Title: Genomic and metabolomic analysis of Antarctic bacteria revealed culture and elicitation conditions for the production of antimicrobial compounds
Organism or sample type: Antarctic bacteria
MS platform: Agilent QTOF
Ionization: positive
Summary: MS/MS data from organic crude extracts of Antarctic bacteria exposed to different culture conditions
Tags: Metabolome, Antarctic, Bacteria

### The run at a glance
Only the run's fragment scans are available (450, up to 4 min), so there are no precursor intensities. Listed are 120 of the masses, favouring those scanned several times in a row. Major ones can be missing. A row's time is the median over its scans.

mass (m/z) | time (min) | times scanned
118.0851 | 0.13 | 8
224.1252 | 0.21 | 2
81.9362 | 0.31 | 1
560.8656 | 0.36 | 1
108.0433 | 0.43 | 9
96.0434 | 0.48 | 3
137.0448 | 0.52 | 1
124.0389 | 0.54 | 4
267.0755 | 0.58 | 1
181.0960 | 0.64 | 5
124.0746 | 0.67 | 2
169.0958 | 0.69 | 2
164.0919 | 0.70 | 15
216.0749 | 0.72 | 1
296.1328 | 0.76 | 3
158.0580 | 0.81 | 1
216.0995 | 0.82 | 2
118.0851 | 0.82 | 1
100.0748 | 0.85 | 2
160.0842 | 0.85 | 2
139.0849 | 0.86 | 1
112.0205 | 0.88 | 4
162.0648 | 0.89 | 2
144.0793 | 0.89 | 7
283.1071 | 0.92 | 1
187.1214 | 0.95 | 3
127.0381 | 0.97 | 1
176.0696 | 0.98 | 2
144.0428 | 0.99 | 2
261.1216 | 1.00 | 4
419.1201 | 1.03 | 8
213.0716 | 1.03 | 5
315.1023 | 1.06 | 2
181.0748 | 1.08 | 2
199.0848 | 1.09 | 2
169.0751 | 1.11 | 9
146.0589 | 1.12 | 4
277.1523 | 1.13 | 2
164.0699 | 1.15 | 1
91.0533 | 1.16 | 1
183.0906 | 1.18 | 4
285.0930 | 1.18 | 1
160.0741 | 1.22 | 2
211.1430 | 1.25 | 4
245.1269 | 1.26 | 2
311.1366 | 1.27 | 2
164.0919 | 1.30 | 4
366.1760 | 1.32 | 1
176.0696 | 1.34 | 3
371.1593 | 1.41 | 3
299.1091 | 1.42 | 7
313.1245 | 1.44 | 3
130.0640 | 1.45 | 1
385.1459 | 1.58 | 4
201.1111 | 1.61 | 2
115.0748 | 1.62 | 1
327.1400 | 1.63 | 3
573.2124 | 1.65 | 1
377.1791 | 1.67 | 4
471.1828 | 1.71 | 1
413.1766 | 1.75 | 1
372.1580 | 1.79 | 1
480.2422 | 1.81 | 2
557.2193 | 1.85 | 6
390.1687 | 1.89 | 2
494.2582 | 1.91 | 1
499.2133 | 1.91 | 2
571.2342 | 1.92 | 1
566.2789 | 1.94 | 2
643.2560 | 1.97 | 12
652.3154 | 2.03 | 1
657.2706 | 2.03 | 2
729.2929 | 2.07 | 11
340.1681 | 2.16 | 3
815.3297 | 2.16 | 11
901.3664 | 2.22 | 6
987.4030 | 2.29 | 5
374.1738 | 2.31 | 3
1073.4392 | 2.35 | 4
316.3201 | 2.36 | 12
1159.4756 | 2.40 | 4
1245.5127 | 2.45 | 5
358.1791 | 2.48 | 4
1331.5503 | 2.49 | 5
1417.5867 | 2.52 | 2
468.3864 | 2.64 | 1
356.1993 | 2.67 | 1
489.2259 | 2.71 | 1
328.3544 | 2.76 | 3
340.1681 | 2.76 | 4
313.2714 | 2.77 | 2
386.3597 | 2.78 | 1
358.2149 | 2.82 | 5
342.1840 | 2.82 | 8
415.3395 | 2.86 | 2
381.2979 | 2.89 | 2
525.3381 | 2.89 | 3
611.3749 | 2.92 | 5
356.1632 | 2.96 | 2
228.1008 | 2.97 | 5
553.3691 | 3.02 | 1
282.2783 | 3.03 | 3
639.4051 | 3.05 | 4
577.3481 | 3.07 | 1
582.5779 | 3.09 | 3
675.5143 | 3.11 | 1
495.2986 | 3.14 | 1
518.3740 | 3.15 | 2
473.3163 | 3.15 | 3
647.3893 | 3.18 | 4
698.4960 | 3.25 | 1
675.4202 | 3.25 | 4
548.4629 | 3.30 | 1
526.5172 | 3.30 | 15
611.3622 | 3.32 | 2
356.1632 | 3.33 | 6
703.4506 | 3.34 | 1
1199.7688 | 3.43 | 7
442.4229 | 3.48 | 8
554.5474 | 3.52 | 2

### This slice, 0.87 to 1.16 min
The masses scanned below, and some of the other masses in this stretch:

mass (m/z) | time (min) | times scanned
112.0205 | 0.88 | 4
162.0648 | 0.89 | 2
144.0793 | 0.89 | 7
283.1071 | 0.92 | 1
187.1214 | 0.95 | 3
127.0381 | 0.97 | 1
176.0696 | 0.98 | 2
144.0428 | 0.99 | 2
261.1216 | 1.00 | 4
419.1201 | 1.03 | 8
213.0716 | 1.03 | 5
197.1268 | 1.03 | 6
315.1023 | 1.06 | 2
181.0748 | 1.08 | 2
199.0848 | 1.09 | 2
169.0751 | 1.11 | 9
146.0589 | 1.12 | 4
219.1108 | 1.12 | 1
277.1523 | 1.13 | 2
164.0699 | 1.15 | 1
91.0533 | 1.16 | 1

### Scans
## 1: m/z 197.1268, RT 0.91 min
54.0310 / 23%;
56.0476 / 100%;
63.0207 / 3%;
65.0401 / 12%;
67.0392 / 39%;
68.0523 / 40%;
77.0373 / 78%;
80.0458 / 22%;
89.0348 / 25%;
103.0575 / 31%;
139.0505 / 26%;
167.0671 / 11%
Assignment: Ion formula probably C10H17N2O2+. Some main peaks are unassigned, so the spectrum may be mixed.

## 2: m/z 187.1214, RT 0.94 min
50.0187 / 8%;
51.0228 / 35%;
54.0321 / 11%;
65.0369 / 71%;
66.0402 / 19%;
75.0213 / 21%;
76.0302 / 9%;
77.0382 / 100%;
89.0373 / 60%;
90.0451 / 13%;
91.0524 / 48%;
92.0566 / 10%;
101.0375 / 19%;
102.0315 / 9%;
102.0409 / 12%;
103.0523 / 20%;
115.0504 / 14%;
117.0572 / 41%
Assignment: Ion formula probably C12H15N2+.
Peaks: 103.0523 C8H7+ loss of C4H8N2; 101.0375 C8H5+ loss of C4H10N2; 91.0524 C7H7+ loss of C5H8N2; 89.0373 C7H5+ loss of C5H10N2; 77.0382 C6H5+ loss of C6H10N2; 65.0369 C5H5+ loss of C7H10N2; 54.0321 C3H4N+ loss of C9H11N; 51.0228 C4H3+ loss of C8H12N2

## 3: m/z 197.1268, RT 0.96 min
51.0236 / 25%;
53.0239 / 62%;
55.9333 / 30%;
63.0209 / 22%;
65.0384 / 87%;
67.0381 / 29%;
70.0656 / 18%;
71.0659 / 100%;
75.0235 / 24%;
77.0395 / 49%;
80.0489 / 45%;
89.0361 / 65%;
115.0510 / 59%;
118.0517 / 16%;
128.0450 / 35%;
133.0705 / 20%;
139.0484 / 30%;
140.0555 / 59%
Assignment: Ion formula probably C10H17N2O2+. This scan alone may not settle the call. Some main peaks are unassigned, so the spectrum may be mixed.

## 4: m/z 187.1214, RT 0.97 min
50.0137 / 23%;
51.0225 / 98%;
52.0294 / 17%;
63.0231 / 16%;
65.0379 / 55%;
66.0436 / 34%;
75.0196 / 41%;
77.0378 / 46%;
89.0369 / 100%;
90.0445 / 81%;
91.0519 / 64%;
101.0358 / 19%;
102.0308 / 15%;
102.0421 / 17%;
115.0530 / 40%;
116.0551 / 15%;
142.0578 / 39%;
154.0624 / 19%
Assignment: Ion formula probably C12H15N2+. This scan alone may not settle the call.
Peaks: 115.0530 C9H7+ loss of C3H8N2; 89.0369 C7H5+ loss of C5H10N2; 77.0378 C6H5+ loss of C6H10N2; 65.0379 C5H5+ loss of C7H10N2; 63.0231 C5H3+ loss of C7H12N2; 51.0225 C4H3+ loss of C8H12N2

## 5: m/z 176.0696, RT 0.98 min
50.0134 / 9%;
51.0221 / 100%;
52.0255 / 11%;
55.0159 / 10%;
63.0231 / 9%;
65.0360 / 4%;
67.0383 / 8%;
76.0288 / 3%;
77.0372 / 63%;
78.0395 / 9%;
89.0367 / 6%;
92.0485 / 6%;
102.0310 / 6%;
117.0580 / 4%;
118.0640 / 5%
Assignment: Composition C10H10NO2+; not identified further.
Peaks: 118.0640 C8H8N+ loss of C2H2O2; 92.0485 C6H6N+ loss of C4H4O2; 89.0367 C7H5+ loss of C3H5NO2; 77.0372 C6H5+ loss of C4H5NO2; 63.0231 C5H3+ loss of C5H7NO2; 51.0221 C4H3+ loss of C6H7NO2

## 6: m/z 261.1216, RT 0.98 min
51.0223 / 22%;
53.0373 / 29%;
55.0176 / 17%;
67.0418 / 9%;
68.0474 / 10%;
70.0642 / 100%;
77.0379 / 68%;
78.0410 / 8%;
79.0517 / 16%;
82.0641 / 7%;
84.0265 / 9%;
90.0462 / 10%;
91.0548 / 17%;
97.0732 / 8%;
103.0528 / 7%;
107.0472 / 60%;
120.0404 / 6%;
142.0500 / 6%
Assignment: Likely cyclo(tyrosyl-prolyl), O=C1NC(Cc2ccc(O)cc2)C(=O)N2CCCC12 or a close isomer (C14H16N2O3, [M+H]+).
Peaks: 142.0500 C6H8NO3+ loss of C8H9N; 107.0472 C7H7O+ loss of C7H10N2O2; 103.0528 C8H7+ loss of C6H10N2O3; 91.0548 C7H7+ loss of C7H10N2O3; 82.0641 C5H8N+ loss of C9H9NO3; 77.0379 C6H5+ loss of C8H12N2O3; 70.0642 C4H8N+ loss of C10H9NO3; 55.0176 C3H3O+; 53.0373 C4H5+; 51.0223 C4H3+

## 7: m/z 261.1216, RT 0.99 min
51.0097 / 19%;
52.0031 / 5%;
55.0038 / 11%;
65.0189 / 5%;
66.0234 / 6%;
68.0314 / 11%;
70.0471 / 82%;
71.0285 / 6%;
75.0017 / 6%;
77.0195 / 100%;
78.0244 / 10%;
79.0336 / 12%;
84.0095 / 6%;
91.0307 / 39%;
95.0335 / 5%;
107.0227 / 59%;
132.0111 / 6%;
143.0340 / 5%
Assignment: Composition C14H17N2O3+; not identified further. This scan alone may not settle the call. Some main peaks are unassigned, so the spectrum may be mixed.

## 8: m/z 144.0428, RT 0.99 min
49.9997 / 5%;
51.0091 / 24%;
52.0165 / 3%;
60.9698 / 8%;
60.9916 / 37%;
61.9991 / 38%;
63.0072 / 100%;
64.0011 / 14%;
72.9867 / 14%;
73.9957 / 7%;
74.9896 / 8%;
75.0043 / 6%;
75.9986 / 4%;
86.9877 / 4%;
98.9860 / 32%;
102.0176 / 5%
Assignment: Neutral losses: C2H7N to 98.9860.

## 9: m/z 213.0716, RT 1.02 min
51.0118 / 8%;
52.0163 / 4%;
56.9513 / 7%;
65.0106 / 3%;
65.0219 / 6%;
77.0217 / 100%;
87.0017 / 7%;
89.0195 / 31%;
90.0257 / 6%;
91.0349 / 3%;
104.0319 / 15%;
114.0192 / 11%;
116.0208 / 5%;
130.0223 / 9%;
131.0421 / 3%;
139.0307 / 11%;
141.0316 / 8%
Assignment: Low-mass fragments fit 77.0217 C2H5O3+.

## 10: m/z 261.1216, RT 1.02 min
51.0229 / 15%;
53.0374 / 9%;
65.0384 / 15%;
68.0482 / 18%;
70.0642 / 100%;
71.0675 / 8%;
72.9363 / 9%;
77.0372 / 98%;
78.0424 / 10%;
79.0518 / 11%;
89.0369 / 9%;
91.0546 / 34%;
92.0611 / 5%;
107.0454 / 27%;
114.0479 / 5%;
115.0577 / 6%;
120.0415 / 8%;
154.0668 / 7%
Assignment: Likely cyclo(tyrosyl-prolyl), O=C1NC(Cc2ccc(O)cc2)C(=O)N2CCCC12 or a close isomer (C14H16N2O3, [M+H]+). Class: Carboxylic acids and derivatives.
Peaks: 107.0454 C2H7N2O3+ loss of C12H10; 91.0546 C7H7+ loss of C7H10N2O3; 89.0369 C7H5+ loss of C7H12N2O3; 77.0372 C6H5+ loss of C8H12N2O3; 70.0642 C4H8N+ loss of C10H9NO3; 68.0482 C4H6N+ loss of C10H11NO3; 65.0384 C5H5+ loss of C9H12N2O3; 53.0374 C4H5+; 51.0229 C4H3+

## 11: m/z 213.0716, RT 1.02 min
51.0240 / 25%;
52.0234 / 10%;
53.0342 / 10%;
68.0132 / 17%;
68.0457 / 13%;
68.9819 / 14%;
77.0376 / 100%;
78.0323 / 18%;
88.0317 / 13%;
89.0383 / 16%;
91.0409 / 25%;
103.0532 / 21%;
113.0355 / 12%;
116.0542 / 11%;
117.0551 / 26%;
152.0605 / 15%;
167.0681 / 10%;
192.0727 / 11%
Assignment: Low-mass fragments fit 51.0240 C4H3+.

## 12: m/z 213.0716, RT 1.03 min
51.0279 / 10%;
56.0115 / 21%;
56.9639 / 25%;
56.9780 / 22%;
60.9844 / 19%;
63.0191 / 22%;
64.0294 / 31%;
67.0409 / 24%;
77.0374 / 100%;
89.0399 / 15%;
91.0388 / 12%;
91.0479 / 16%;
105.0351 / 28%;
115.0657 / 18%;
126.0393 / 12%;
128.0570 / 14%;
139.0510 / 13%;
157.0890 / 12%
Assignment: Low-mass fragments fit 91.0388 C3H7O3+, 56.0115 C2H2NO+.

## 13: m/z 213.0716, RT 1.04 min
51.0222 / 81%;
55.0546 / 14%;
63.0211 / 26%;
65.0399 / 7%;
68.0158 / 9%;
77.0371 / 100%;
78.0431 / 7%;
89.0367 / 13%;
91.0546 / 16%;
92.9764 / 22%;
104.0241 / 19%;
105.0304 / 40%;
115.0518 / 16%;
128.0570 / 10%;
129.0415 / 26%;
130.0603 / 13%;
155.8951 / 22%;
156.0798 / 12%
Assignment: Low-mass fragments fit 91.0546 C7H7+, 65.0399 C5H5+, 55.0546 C4H7+. Often a marker: 91.0546 (benzyl or tropylium); isomers are possible.

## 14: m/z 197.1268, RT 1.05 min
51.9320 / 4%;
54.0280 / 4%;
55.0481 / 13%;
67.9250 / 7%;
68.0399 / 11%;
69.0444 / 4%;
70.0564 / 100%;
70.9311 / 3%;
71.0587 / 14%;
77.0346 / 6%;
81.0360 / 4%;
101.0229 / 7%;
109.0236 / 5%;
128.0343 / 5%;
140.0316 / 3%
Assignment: Ion formula probably C10H17N2O2+. This scan alone may not settle the call. Some main peaks are unassigned, so the spectrum may be mixed.

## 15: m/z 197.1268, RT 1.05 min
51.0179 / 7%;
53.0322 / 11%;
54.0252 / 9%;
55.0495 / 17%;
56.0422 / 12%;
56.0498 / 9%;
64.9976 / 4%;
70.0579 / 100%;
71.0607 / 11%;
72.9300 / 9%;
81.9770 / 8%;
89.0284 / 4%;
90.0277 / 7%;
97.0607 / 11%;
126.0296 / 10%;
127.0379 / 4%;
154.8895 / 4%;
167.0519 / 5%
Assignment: Ion formula probably C10H17N2O2+. This scan alone may not settle the call. Some main peaks are unassigned, so the spectrum may be mixed.

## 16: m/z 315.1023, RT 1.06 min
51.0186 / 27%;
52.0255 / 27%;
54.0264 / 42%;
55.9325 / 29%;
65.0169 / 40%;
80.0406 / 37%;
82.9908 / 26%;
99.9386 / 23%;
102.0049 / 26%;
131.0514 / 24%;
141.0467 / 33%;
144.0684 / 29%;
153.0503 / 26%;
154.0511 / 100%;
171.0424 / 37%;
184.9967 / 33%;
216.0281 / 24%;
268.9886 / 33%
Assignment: Ion formula probably C13H16N4NaO4+. Another ion of the same compound would help confirm this. Some main peaks are unassigned, so the spectrum may be mixed.

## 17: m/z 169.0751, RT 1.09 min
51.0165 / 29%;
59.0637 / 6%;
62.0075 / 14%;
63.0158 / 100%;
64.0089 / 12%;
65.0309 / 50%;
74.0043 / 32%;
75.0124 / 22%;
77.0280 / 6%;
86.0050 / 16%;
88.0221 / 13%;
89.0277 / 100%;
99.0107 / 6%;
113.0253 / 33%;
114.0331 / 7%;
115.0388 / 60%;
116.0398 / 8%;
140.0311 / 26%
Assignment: Composition C11H9N2+; not identified further. This scan alone may not settle the call. Some main peaks are unassigned, so the spectrum may be mixed.

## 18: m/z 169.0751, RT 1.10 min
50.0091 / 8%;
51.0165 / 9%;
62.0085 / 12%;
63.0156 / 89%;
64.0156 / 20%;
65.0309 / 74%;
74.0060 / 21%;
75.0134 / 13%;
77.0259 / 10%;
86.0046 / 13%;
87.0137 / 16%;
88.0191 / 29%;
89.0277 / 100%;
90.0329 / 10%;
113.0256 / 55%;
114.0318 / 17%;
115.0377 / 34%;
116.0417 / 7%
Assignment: Composition C11H9N2+; not identified further. This scan alone may not settle the call. Some main peaks are unassigned, so the spectrum may be mixed.

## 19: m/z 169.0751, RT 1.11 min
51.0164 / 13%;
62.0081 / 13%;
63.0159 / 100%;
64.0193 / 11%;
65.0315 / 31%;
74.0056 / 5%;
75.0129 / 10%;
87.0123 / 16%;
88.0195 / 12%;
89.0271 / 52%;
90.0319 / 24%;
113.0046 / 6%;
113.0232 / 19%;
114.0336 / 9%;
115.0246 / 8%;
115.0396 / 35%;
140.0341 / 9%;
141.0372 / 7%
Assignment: Composition C11H9N2+; not identified further. This scan alone may not settle the call. Some main peaks are unassigned, so the spectrum may be mixed.

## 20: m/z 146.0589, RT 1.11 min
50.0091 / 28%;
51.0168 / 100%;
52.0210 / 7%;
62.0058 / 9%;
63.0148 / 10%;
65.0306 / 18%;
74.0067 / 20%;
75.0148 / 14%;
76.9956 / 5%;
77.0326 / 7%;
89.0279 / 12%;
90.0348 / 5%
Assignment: Composition C9H8NO+; not identified further. Some main peaks are unassigned, so the spectrum may be mixed.

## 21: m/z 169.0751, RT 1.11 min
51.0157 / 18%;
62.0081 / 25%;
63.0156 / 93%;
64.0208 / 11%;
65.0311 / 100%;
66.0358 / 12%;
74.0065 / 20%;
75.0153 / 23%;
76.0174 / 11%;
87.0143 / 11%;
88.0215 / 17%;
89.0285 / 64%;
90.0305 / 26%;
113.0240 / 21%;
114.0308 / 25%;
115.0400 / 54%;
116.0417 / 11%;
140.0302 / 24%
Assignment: Composition C11H9N2+; not identified further. This scan alone may not settle the call. Some main peaks are unassigned, so the spectrum may be mixed.

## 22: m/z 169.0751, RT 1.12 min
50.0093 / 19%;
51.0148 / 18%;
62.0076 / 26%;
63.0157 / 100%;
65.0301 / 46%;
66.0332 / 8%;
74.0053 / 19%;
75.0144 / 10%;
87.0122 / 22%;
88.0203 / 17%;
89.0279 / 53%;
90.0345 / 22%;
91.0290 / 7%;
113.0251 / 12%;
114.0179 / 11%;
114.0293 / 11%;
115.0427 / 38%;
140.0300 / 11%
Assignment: Composition C11H9N2+; not identified further. This scan alone may not settle the call. Some main peaks are unassigned, so the spectrum may be mixed.

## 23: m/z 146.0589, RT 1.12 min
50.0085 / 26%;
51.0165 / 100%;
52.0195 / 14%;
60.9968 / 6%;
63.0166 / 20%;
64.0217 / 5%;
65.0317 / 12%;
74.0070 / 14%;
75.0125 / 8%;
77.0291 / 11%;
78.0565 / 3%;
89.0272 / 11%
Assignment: Composition C9H8NO+; not identified further. Some main peaks are unassigned, so the spectrum may be mixed.

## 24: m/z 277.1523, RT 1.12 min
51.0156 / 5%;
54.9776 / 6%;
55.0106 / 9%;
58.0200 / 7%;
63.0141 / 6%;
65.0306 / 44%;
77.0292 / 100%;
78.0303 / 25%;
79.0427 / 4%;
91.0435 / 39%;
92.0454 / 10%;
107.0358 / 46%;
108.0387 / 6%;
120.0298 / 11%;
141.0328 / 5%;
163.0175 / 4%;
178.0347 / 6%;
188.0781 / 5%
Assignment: Composition C15H21N2O3+; not identified further. This scan alone may not settle the call. Some main peaks are unassigned, so the spectrum may be mixed.

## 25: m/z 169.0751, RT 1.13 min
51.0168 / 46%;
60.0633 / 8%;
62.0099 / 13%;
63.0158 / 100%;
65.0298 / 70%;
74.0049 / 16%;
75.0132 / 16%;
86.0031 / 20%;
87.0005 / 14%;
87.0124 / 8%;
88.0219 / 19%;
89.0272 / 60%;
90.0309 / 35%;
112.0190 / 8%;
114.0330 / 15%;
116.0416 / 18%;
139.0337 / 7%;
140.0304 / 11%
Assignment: Composition C11H9N2+; not identified further. This scan alone may not settle the call. Some main peaks are unassigned, so the spectrum may be mixed.

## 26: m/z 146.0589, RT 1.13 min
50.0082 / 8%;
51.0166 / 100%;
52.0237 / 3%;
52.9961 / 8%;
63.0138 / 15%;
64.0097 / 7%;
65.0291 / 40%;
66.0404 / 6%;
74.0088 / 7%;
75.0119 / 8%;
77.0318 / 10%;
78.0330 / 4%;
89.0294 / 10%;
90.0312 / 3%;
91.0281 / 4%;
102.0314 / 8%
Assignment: Composition C9H8NO+; not identified further. Some main peaks are unassigned, so the spectrum may be mixed.

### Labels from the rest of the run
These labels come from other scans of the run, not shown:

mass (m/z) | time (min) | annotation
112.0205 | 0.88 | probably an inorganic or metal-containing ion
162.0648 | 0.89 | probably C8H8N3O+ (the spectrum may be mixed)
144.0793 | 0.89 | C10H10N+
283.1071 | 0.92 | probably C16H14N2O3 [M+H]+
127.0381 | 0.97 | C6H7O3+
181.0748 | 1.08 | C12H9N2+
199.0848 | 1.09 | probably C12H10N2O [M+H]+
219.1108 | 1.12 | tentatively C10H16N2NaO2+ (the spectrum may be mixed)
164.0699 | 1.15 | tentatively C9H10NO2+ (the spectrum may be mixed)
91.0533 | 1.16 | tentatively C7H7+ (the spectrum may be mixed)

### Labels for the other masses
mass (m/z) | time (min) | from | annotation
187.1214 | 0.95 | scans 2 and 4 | tentatively C12H15N2+
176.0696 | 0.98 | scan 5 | C10H10NO2+
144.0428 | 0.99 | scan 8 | unknown
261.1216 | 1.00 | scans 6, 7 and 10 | likely cyclo(tyrosyl-prolyl) or an isomer, C14H16N2O3 [M+H]+
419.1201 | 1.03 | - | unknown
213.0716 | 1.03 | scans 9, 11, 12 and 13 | unknown
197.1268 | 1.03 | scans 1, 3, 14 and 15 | tentatively C10H17N2O2+ (the spectrum may be mixed)
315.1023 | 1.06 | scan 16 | tentatively C13H16N4NaO4+ (the spectrum may be mixed)
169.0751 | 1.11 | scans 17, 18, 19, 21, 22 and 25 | probably C11H9N2+ (the spectrum may be mixed)
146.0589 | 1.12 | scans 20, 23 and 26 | probably C9H8NO+ (the spectrum may be mixed)
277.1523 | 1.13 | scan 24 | probably C15H21N2O3+ (the spectrum may be mixed)